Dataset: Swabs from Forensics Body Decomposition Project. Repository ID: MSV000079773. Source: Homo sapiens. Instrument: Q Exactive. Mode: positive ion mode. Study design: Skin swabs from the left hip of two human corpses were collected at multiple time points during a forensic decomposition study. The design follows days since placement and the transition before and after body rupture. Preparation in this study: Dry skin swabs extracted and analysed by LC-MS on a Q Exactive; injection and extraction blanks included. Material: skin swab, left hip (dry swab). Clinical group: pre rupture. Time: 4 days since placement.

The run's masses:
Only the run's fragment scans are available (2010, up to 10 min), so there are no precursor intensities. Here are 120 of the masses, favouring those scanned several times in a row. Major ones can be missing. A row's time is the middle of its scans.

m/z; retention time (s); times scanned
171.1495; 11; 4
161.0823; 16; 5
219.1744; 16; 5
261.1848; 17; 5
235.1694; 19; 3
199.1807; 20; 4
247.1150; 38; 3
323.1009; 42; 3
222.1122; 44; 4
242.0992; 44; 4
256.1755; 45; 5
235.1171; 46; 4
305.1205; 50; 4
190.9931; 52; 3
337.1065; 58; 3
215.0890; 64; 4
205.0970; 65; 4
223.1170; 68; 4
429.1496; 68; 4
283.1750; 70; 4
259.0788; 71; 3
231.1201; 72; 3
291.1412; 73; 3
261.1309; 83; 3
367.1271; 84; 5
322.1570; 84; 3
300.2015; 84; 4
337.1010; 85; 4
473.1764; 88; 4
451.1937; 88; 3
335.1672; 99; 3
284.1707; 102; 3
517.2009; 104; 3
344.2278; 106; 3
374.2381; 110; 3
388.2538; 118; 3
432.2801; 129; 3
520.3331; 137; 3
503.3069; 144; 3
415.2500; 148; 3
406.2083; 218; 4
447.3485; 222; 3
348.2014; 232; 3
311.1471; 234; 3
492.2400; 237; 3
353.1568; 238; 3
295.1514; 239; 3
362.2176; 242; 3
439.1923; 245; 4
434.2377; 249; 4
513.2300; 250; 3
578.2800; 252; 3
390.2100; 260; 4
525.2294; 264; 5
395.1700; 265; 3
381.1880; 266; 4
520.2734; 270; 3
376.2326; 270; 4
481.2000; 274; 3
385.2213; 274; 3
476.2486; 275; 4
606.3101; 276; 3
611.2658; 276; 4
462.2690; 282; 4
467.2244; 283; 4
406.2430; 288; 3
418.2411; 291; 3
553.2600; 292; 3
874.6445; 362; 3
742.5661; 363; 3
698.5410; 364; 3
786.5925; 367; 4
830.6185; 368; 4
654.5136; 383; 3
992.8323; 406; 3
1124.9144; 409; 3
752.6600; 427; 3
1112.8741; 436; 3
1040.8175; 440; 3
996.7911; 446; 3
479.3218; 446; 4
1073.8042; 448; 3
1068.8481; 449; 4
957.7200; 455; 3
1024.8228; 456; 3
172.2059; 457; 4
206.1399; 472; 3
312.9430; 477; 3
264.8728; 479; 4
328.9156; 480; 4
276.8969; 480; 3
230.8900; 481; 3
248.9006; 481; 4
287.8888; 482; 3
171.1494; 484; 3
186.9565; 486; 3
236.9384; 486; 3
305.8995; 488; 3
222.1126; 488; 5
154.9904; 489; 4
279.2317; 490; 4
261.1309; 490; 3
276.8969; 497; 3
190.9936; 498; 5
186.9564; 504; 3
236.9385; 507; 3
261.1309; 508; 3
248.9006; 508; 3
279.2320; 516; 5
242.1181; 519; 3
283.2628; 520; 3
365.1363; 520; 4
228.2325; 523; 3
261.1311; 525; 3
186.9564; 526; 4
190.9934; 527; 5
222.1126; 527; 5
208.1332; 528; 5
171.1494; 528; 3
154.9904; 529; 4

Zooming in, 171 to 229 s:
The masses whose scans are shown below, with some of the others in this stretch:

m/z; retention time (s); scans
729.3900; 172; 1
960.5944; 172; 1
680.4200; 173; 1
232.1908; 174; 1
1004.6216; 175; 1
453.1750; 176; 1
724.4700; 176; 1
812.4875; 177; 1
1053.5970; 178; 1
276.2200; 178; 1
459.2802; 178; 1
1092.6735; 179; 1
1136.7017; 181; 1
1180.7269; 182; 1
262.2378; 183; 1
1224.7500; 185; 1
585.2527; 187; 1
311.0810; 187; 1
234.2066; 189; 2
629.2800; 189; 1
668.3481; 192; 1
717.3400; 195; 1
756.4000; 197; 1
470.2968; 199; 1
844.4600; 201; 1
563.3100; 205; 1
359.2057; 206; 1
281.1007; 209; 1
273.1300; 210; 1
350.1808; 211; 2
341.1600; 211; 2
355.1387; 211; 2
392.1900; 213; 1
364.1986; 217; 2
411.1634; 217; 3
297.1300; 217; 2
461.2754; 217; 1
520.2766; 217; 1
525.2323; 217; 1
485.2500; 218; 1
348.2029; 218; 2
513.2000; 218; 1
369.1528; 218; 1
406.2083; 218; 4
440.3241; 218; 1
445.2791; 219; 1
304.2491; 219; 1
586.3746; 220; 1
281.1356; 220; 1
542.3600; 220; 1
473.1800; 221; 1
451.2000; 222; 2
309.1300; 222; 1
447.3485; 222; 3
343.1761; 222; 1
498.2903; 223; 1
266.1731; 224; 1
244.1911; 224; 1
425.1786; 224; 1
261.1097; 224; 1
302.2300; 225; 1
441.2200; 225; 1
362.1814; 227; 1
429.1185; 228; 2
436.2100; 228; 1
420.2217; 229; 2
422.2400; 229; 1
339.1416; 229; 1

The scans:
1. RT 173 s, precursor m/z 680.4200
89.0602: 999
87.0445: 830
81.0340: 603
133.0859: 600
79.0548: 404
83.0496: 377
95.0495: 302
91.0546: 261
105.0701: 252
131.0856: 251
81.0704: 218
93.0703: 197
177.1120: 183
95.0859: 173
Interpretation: Low-mass fragments fit 131.0856 C10H11+, 105.0701 C8H9+, 95.0859 C7H11+, 93.0703 C7H9+, 91.0546 C7H7+, 89.0602 C4H9O2+, 87.0445 C4H7O2+, 83.0496 C5H7O+, 81.0704 C6H9+, 81.0340 C5H5O+, 79.0548 C6H7+. Possible markers: 91.0546 (benzyl or tropylium), 89.0602 (polyethylene glycol unit). Tentative formulas, best first: C33H62NO13+ 0.15.

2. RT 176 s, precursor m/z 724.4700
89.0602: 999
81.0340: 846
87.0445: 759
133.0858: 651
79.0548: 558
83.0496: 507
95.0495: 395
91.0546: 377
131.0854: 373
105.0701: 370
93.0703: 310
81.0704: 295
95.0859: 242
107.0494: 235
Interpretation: Ion formula probably C32H70NO16+.
Ranked candidates for C32H66O16 [M+NH4]+:
  OCCOCCOCCOCCOCCOCCOCCOCCCCOCCOCCOCCOCCOCCOCCOCCO (in silico): 8%
  CCOCCOCCOCCOCCOCCOCCOCCOCCOCCOCCOCCOCCOCCOCCOCCO: 7%
  not listed: 85%
Assigned peaks:
  79.0548: C6H7+
  81.0340: C5H5O+
  81.0704: C6H9+
  83.0496: C5H7O+
  87.0445: C4H7O2+
  89.0602: C4H9O2+
  91.0546: C7H7+
  93.0703: C7H9+
  95.0495: C6H7O+
  95.0859: C7H11+
  105.0701: C8H9+
  107.0494: C7H7O+
  131.0854: C10H11+

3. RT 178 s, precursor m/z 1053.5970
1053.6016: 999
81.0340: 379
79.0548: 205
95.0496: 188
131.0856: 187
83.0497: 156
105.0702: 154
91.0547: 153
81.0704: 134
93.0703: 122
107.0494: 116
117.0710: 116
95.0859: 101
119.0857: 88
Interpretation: Ion formula probably C46H94NaO24+. Another ion of the same compound would help confirm this.
Assigned peaks:
  79.0548: C6H7+
  81.0340: C5H5O+
  81.0704: C6H9+
  83.0497: C5H7O+
  91.0547: C7H7+
  93.0703: C7H9+
  95.0496: C6H7O+
  95.0859: C7H11+
  105.0702: C8H9+
  107.0494: C7H7O+
  117.0710: C9H9+
  119.0857: C9H11+
  131.0856: C10H11+
  1053.6016: C46H94NaO24+ precursor

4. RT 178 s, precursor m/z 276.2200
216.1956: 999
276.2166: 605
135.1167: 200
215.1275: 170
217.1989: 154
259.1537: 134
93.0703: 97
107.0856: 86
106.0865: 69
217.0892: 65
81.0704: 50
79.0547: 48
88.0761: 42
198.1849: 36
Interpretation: Unknown.

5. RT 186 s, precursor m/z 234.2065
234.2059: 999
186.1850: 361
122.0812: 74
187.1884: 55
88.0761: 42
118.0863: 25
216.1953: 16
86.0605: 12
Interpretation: Tentatively N,N-bis(2-hydroxyethyl)octan-1-amine oxide, CCCCCCCC[N+]([O-])(CCO)CCO (C12H27NO3, [M+H]+).
Ranked candidates for C12H27NO3 [M+H]+:
  N,N-bis(2-hydroxyethyl)octan-1-amine oxide, CCCCCCCC[N+]([O-])(CCO)CCO: 54%
  CCCCC(CC)C[N+]([O-])(CCO)CCO (in silico): 4%
  not listed: 42%
Assigned peaks:
  88.0761: C4H10NO+
  118.0863: C5H12NO2+
  122.0812: C4H12NO3+
  186.1850: C11H24NO+ (loss of CH4O2)
  216.1953: C12H26NO2+ (loss of H2O)
  234.2059: C12H28NO3+ precursor

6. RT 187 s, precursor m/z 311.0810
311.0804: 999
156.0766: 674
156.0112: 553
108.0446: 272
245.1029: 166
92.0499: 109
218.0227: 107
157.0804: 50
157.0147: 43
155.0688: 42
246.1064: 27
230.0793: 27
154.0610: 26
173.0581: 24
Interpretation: C12H14N4O4S, seen as [M+H]+. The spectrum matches Sulfadimethoxine, COc1cc(NS(=O)(=O)c2ccc(N)cc2)nc(OC)n1 (MSI level 2). The isomer Sulfadoxine (COc1ncnc(NS(=O)(=O)c2ccc(N)cc2)c1OC) fits about as well. Belongs to Benzenoids / Benzene and substituted derivatives.
Assigned peaks:
  92.0499: C6H6N+
  108.0446: C6H6NO+
  154.0610: C6H8N3O2+
  156.0112: C6H6NO2S+
  156.0766: C6H10N3O2+
  218.0227: C6H8N3O4S+ (loss of C6H7N)
  245.1029: C12H13N4O2+ (loss of H2O2S)
  311.0804: C12H15N4O4S+ precursor

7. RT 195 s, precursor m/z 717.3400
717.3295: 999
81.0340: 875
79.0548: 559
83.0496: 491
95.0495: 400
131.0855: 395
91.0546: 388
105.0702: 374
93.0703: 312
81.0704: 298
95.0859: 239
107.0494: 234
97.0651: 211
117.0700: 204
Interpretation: Low-mass fragments fit 131.0855 C10H11+, 117.0700 C9H9+, 105.0702 C8H9+, 95.0859 C7H11+, 93.0703 C7H9+, 91.0546 C7H7+, 83.0496 C5H7O+, 81.0704 C6H9+, 81.0340 C5H5O+, 79.0548 C6H7+. Possible markers: 91.0546 (benzyl or tropylium). Tentative formulas, best first: C28H53N4O17+ 0.15.

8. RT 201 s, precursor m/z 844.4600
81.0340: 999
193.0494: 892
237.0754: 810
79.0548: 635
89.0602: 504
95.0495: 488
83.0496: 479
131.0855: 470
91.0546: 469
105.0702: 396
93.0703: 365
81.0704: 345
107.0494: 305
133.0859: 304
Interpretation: Low-mass fragments fit 131.0855 C10H11+, 105.0702 C8H9+, 93.0703 C7H9+, 91.0546 C7H7+, 89.0602 C4H9O2+, 83.0496 C5H7O+, 81.0704 C6H9+, 81.0340 C5H5O+, 79.0548 C6H7+. Possible markers: 91.0546 (benzyl or tropylium), 89.0602 (polyethylene glycol unit).

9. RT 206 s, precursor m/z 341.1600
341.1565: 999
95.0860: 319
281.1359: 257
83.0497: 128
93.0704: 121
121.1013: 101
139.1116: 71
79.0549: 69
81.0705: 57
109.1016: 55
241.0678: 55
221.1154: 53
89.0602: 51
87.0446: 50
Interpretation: Low-mass fragments fit 121.1013 C9H13+, 109.1016 C8H13+, 95.0860 C7H11+, 93.0704 C7H9+, 89.0602 C4H9O2+, 87.0446 C4H7O2+, 83.0497 C5H7O+, 81.0705 C6H9+, 79.0549 C6H7+. Possible markers: 89.0602 (polyethylene glycol unit).

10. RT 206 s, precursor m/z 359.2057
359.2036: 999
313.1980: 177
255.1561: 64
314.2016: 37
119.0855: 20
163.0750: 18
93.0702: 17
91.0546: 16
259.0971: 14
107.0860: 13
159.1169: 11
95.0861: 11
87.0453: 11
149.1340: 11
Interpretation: Low-mass fragments fit 159.1169 C12H15+, 119.0855 C9H11+, 107.0860 C8H11+, 95.0861 C7H11+, 93.0702 C7H9+, 91.0546 C7H7+, 87.0453 C4H7O2+.

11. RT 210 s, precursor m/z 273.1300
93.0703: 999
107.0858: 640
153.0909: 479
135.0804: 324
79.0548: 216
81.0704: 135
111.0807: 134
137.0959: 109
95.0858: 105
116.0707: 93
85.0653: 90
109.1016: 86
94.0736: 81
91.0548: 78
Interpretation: Ion formula probably C14H19F2O3+.
Ranked candidates for C14H18F2O3 [M+H]+:
  (4-oxo-1-adamantyl)methyl 2,2-difluoropropanoate, CC(F)(F)C(=O)OCC12CC3CC(C1)C(=O)C(C3)C2: 38%
  not listed: 62%
Assigned peaks:
  81.0704: C6H9+
  85.0653: C5H9O+
  95.0858: C7H11+
  109.1016: C8H13+
  111.0807: C7H11O+
  135.0804: C9H11O+
  137.0959: C9H13O+
  153.0909: C9H13O2+

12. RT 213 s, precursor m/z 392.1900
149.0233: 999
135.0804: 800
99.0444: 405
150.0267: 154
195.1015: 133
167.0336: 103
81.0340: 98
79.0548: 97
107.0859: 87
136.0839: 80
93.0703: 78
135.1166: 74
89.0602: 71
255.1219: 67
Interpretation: Low-mass fragments fit 135.1166 C10H15+, 107.0859 C8H11+, 93.0703 C7H9+, 89.0602 C4H9O2+, 81.0340 C5H5O+, 79.0548 C6H7+.

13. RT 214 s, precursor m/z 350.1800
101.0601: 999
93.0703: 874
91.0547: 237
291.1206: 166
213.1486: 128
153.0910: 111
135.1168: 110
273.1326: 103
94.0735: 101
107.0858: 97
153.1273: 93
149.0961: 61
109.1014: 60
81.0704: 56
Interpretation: Ion formula probably C15H28NO8+.
Assigned peaks:
  81.0704: C6H9+
  91.0547: C7H7+
  93.0703: C7H9+
  101.0601: C5H9O2+
  107.0858: C8H11+
  109.1014: C8H13+
  135.1168: C10H15+
  149.0961: C10H13O+
  153.0910: C9H13O2+
  153.1273: C10H17O+
  213.1486: C12H21O3+
  273.1326: C13H21O6+ (loss of C2H7NO2)

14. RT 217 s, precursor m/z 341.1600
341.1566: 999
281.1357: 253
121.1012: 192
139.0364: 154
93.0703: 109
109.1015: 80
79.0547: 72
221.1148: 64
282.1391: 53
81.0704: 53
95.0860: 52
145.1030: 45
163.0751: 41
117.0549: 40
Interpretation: C15H26NaO7+; most likely C15H26O7 as [M+Na]+. No structure assigned.
Assigned peaks:
  79.0547: C6H7+
  81.0704: C6H9+
  93.0703: C7H9+
  95.0860: C7H11+
  109.1015: C8H13+
  117.0549: C5H9O3+
  121.1012: C9H13+
  139.0364: C5H8NaO3+
  163.0751: C10H11O2+
  221.1148: C11H18NaO3+
  281.1357: C13H22NaO5+ (loss of C2H4O2)
  341.1566: C15H26NaO7+ precursor

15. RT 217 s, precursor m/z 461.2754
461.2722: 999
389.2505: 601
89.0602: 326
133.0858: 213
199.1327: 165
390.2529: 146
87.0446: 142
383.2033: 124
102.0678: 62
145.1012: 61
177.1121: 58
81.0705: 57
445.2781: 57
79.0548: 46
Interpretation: Low-mass fragments fit 145.1012 C11H13+, 89.0602 C4H9O2+, 87.0446 C4H7O2+, 81.0705 C6H9+, 79.0548 C6H7+. Possible markers: 89.0602 (polyethylene glycol unit).

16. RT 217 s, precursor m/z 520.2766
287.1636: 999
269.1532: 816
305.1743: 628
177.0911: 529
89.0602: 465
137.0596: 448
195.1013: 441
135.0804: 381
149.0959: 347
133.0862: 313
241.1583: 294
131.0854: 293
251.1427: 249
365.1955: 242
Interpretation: Ion formula C24H42NO11+; adduct and structure open.
Assigned peaks:
  89.0602: C4H9O2+
  131.0854: C10H11+
  135.0804: C9H11O+
  137.0596: C8H9O2+
  149.0959: C10H13O+
  177.0911: C11H13O2+
  195.1013: C11H15O3+
  241.1583: C17H21O+
  251.1427: C18H19O+
  269.1532: C18H21O2+

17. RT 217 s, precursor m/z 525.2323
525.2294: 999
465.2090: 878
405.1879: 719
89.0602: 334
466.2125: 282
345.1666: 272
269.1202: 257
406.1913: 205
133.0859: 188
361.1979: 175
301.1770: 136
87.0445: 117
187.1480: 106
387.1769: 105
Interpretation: Ion formula probably C24H38NaO11+.
Assigned peaks:
  87.0445: C4H7O2+
  89.0602: C4H9O2+
  187.1480: C14H19+
  301.1770: C17H26NaO3+
  345.1666: C18H26NaO5+
  361.1979: C19H30NaO5+
  387.1769: C20H28NaO6+
  405.1879: C20H30NaO7+
  465.2090: C22H34NaO9+ (loss of C2H4O2)
  525.2294: C24H38NaO11+ precursor

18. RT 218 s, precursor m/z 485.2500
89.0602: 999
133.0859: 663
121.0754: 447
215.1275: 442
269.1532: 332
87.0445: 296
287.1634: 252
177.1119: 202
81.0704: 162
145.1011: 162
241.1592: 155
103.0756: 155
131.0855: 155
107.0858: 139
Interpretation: Low-mass fragments fit 145.1011 C11H13+, 131.0855 C10H11+, 107.0858 C8H11+, 89.0602 C4H9O2+, 87.0445 C4H7O2+, 81.0704 C6H9+. Possible markers: 89.0602 (polyethylene glycol unit). Tentative formulas, best first: C23H37N2O9+ 0.12.

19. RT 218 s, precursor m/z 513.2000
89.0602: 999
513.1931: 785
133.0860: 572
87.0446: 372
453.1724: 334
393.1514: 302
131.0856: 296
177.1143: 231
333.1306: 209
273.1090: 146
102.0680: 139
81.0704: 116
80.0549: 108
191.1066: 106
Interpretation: Low-mass fragments fit 131.0856 C10H11+, 89.0602 C4H9O2+, 87.0446 C4H7O2+, 81.0704 C6H9+. Possible markers: 89.0602 (polyethylene glycol unit).

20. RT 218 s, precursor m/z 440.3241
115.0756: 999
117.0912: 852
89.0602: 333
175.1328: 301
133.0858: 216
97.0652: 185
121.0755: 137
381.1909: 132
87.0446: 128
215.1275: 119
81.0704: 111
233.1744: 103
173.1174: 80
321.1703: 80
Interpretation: Low-mass fragments fit 121.0755 C7H9N2+, 89.0602 C4H9O2+, 87.0446 C4H7O2+, 81.0704 C6H9+. Possible markers: 89.0602 (polyethylene glycol unit).

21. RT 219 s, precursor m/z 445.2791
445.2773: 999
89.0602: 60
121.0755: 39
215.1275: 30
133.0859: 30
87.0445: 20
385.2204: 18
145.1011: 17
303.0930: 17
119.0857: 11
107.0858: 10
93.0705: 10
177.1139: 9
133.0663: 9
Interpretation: Low-mass fragments fit 145.1011 C11H13+, 121.0755 C7H9N2+, 119.0857 C9H11+, 107.0858 C8H11+, 93.0705 C7H9+, 89.0602 C4H9O2+, 87.0445 C4H7O2+. Possible markers: 89.0602 (polyethylene glycol unit).

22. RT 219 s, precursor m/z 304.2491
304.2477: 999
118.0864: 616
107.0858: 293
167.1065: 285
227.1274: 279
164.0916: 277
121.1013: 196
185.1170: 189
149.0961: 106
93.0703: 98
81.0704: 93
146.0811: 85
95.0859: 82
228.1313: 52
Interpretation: Ion formula probably C16H34NO4+. Another ion of the same compound would help confirm this.
Assigned peaks:
  81.0704: C6H9+
  93.0703: C7H9+
  95.0859: C7H11+
  107.0858: C8H11+
  118.0864: C5H12NO2+
  121.1013: C9H13+
  146.0811: C6H12NO3+
  149.0961: C10H13O+
  164.0916: C6H14NO4+
  167.1065: C10H15O2+
  304.2477: C16H34NO4+ precursor

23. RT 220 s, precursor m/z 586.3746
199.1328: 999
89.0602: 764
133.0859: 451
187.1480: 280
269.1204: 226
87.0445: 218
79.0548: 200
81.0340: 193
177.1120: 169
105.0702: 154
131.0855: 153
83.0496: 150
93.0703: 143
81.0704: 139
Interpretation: Tentative formulas, best first: C34H52NO7+ 0.61. Under C34H52NO7+: assigned ions: 199.1328 C11H19O3+, 187.1480 C14H19+, 131.0855 C10H11+, 105.0702 C8H9+, 93.0703 C7H9+, 87.0445 C4H7O2+, 83.0496 C5H7O+, 81.0704 C6H9+, 81.0340 C5H5O+, 79.0548 C6H7+.

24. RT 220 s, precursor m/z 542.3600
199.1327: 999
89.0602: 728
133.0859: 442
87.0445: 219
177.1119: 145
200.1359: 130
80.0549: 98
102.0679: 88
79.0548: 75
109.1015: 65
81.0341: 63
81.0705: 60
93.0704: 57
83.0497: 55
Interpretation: Low-mass fragments fit 109.1015 C8H13+, 93.0704 C7H9+, 89.0602 C4H9O2+, 87.0445 C4H7O2+, 83.0497 C5H7O+, 81.0705 C6H9+, 81.0341 C5H5O+, 79.0548 C6H7+. Possible markers: 89.0602 (polyethylene glycol unit).

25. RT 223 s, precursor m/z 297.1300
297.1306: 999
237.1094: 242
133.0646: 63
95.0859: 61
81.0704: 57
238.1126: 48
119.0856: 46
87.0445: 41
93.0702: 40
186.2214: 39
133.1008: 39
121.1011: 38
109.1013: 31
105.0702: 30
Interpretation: Ion formula probably C13H22NaO6+. Another ion of the same compound would help confirm this.
Assigned peaks:
  81.0704: C6H9+
  87.0445: C4H7O2+
  93.0702: C7H9+
  95.0859: C7H11+
  105.0702: C8H9+
  109.1013: C8H13+
  119.0856: C9H11+
  121.1011: C9H13+
  133.0646: C9H9O+
  237.1094: C11H18NaO4+ (loss of C2H4O2)
  297.1306: C13H22NaO6+ precursor

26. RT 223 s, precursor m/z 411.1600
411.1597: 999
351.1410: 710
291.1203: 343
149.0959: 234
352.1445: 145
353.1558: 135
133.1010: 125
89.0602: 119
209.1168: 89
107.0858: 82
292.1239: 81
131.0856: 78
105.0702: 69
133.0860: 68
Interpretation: Precursor loses C2H4O2 to 351.1410. Low-mass fragments fit 131.0856 C10H11+, 107.0858 C8H11+, 105.0702 C8H9+, 89.0602 C4H9O2+. Possible markers: 89.0602 (polyethylene glycol unit).

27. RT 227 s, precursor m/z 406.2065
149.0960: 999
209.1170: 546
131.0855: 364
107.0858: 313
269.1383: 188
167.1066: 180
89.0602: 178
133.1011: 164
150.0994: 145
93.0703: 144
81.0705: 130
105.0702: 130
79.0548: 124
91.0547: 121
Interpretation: C18H32NO9+; most likely C18H28O9 as [M+NH4]+. No structure assigned.
Assigned peaks:
  79.0548: C6H7+
  81.0705: C6H9+
  89.0602: C4H9O2+
  91.0547: C7H7+
  93.0703: C7H9+
  105.0702: C8H9+
  107.0858: C8H11+
  131.0855: C10H11+
  149.0960: C10H13O+
  167.1066: C10H15O2+
  209.1170: C12H17O3+
  269.1383: C14H21O5+

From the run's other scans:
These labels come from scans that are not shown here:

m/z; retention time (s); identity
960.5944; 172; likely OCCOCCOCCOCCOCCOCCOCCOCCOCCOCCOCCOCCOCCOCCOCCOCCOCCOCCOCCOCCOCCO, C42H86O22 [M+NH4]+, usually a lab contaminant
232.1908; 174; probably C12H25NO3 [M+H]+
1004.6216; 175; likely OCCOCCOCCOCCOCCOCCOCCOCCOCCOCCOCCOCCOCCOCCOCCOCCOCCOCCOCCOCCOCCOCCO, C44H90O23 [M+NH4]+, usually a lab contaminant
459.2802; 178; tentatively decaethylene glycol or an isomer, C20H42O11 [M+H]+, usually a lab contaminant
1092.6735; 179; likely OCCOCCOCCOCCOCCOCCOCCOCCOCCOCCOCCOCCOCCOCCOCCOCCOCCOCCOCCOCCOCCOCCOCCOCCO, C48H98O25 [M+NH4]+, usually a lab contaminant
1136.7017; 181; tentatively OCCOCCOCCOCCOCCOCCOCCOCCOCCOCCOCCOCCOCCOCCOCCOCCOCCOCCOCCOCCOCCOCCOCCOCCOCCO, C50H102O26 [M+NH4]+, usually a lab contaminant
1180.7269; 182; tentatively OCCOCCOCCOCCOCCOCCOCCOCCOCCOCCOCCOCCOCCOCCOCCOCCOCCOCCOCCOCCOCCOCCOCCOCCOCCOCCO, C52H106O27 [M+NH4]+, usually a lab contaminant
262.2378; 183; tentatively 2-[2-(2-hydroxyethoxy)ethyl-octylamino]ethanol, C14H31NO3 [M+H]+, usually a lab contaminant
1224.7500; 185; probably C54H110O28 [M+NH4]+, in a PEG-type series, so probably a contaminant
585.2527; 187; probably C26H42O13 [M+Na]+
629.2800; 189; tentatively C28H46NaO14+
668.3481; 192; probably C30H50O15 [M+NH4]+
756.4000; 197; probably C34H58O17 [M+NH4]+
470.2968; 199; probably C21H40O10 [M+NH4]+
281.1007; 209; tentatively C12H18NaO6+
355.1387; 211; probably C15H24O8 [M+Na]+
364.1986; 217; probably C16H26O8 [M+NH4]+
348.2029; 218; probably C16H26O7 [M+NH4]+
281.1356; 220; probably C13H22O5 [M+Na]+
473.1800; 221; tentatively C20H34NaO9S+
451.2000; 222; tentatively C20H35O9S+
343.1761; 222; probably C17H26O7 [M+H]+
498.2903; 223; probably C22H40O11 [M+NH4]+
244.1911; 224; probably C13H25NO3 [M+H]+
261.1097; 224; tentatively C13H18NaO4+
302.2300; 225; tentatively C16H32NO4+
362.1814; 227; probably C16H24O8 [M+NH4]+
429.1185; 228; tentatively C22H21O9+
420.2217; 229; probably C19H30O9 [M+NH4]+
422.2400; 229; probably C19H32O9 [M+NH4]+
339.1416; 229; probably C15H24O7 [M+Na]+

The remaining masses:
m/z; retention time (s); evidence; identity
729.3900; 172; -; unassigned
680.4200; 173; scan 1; unassigned
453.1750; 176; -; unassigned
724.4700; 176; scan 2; tentatively C32H70NO16+
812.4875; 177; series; probably an ethoxylated polymer, one of a series with steps of C2H4O
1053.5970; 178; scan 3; tentatively C46H94NaO24+
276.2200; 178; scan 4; unassigned
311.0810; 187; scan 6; putatively Sulfadimethoxine or an isomer, C12H14N4O4S [M+H]+, often an added standard
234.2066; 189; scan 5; tentatively N,N-bis(2-hydroxyethyl)octan-1-amine oxide, C12H27NO3 [M+H]+, usually a lab contaminant
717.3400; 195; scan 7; unassigned
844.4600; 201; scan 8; unassigned
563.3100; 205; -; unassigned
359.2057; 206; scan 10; unassigned
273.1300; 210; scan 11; tentatively C14H19F2O3+
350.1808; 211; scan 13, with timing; probably [M+NH4]+ of the molecule that gives 355.1387 (C15H24O8)
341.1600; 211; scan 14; probably C15H26O7 [M+Na]+
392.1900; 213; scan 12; unassigned
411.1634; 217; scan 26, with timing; probably [M+Na]+ of the molecule that gives 406.2083 (C18H28O9)
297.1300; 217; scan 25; tentatively C13H22NaO6+
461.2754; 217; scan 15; unassigned
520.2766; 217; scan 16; C24H42NO11+
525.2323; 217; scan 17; tentatively C24H38NaO11+
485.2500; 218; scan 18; unassigned
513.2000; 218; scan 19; unassigned
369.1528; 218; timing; probably [M+Na]+ of the molecule that gives 364.1986 (C16H26O8)
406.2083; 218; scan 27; probably C18H28O9 [M+NH4]+
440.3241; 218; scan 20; unassigned
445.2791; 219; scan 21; unassigned
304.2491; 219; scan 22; tentatively C16H34NO4+
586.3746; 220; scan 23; unassigned
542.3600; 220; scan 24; unassigned
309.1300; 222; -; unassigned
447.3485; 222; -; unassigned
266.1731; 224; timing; probably [M+Na]+ of the molecule that gives 244.1911 (C13H25NO3)
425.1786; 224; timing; probably [M+Na]+ of the molecule that gives 420.2217 (C19H30O9)
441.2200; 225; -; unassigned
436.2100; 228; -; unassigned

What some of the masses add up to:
- At 211 s, 2 masses probably come from one molecule, C15H24O8: 355.1387 [M+Na]+ and 350.1808 [M+NH4]+.
- At 217 s, 2 masses probably come from one molecule, C16H26O8: 364.1986 [M+NH4]+ and 369.1528 [M+Na]+.
- At 218 s, 2 masses probably come from one molecule, C18H28O9: 406.2083 [M+NH4]+ and 411.1634 [M+Na]+.
- At 224 s, 2 masses probably come from one molecule, C13H25NO3: 244.1911 [M+H]+ and 266.1731 [M+Na]+.
- At 229 s, 2 masses probably come from one molecule, C19H30O9: 420.2217 [M+NH4]+ and 425.1786 [M+Na]+.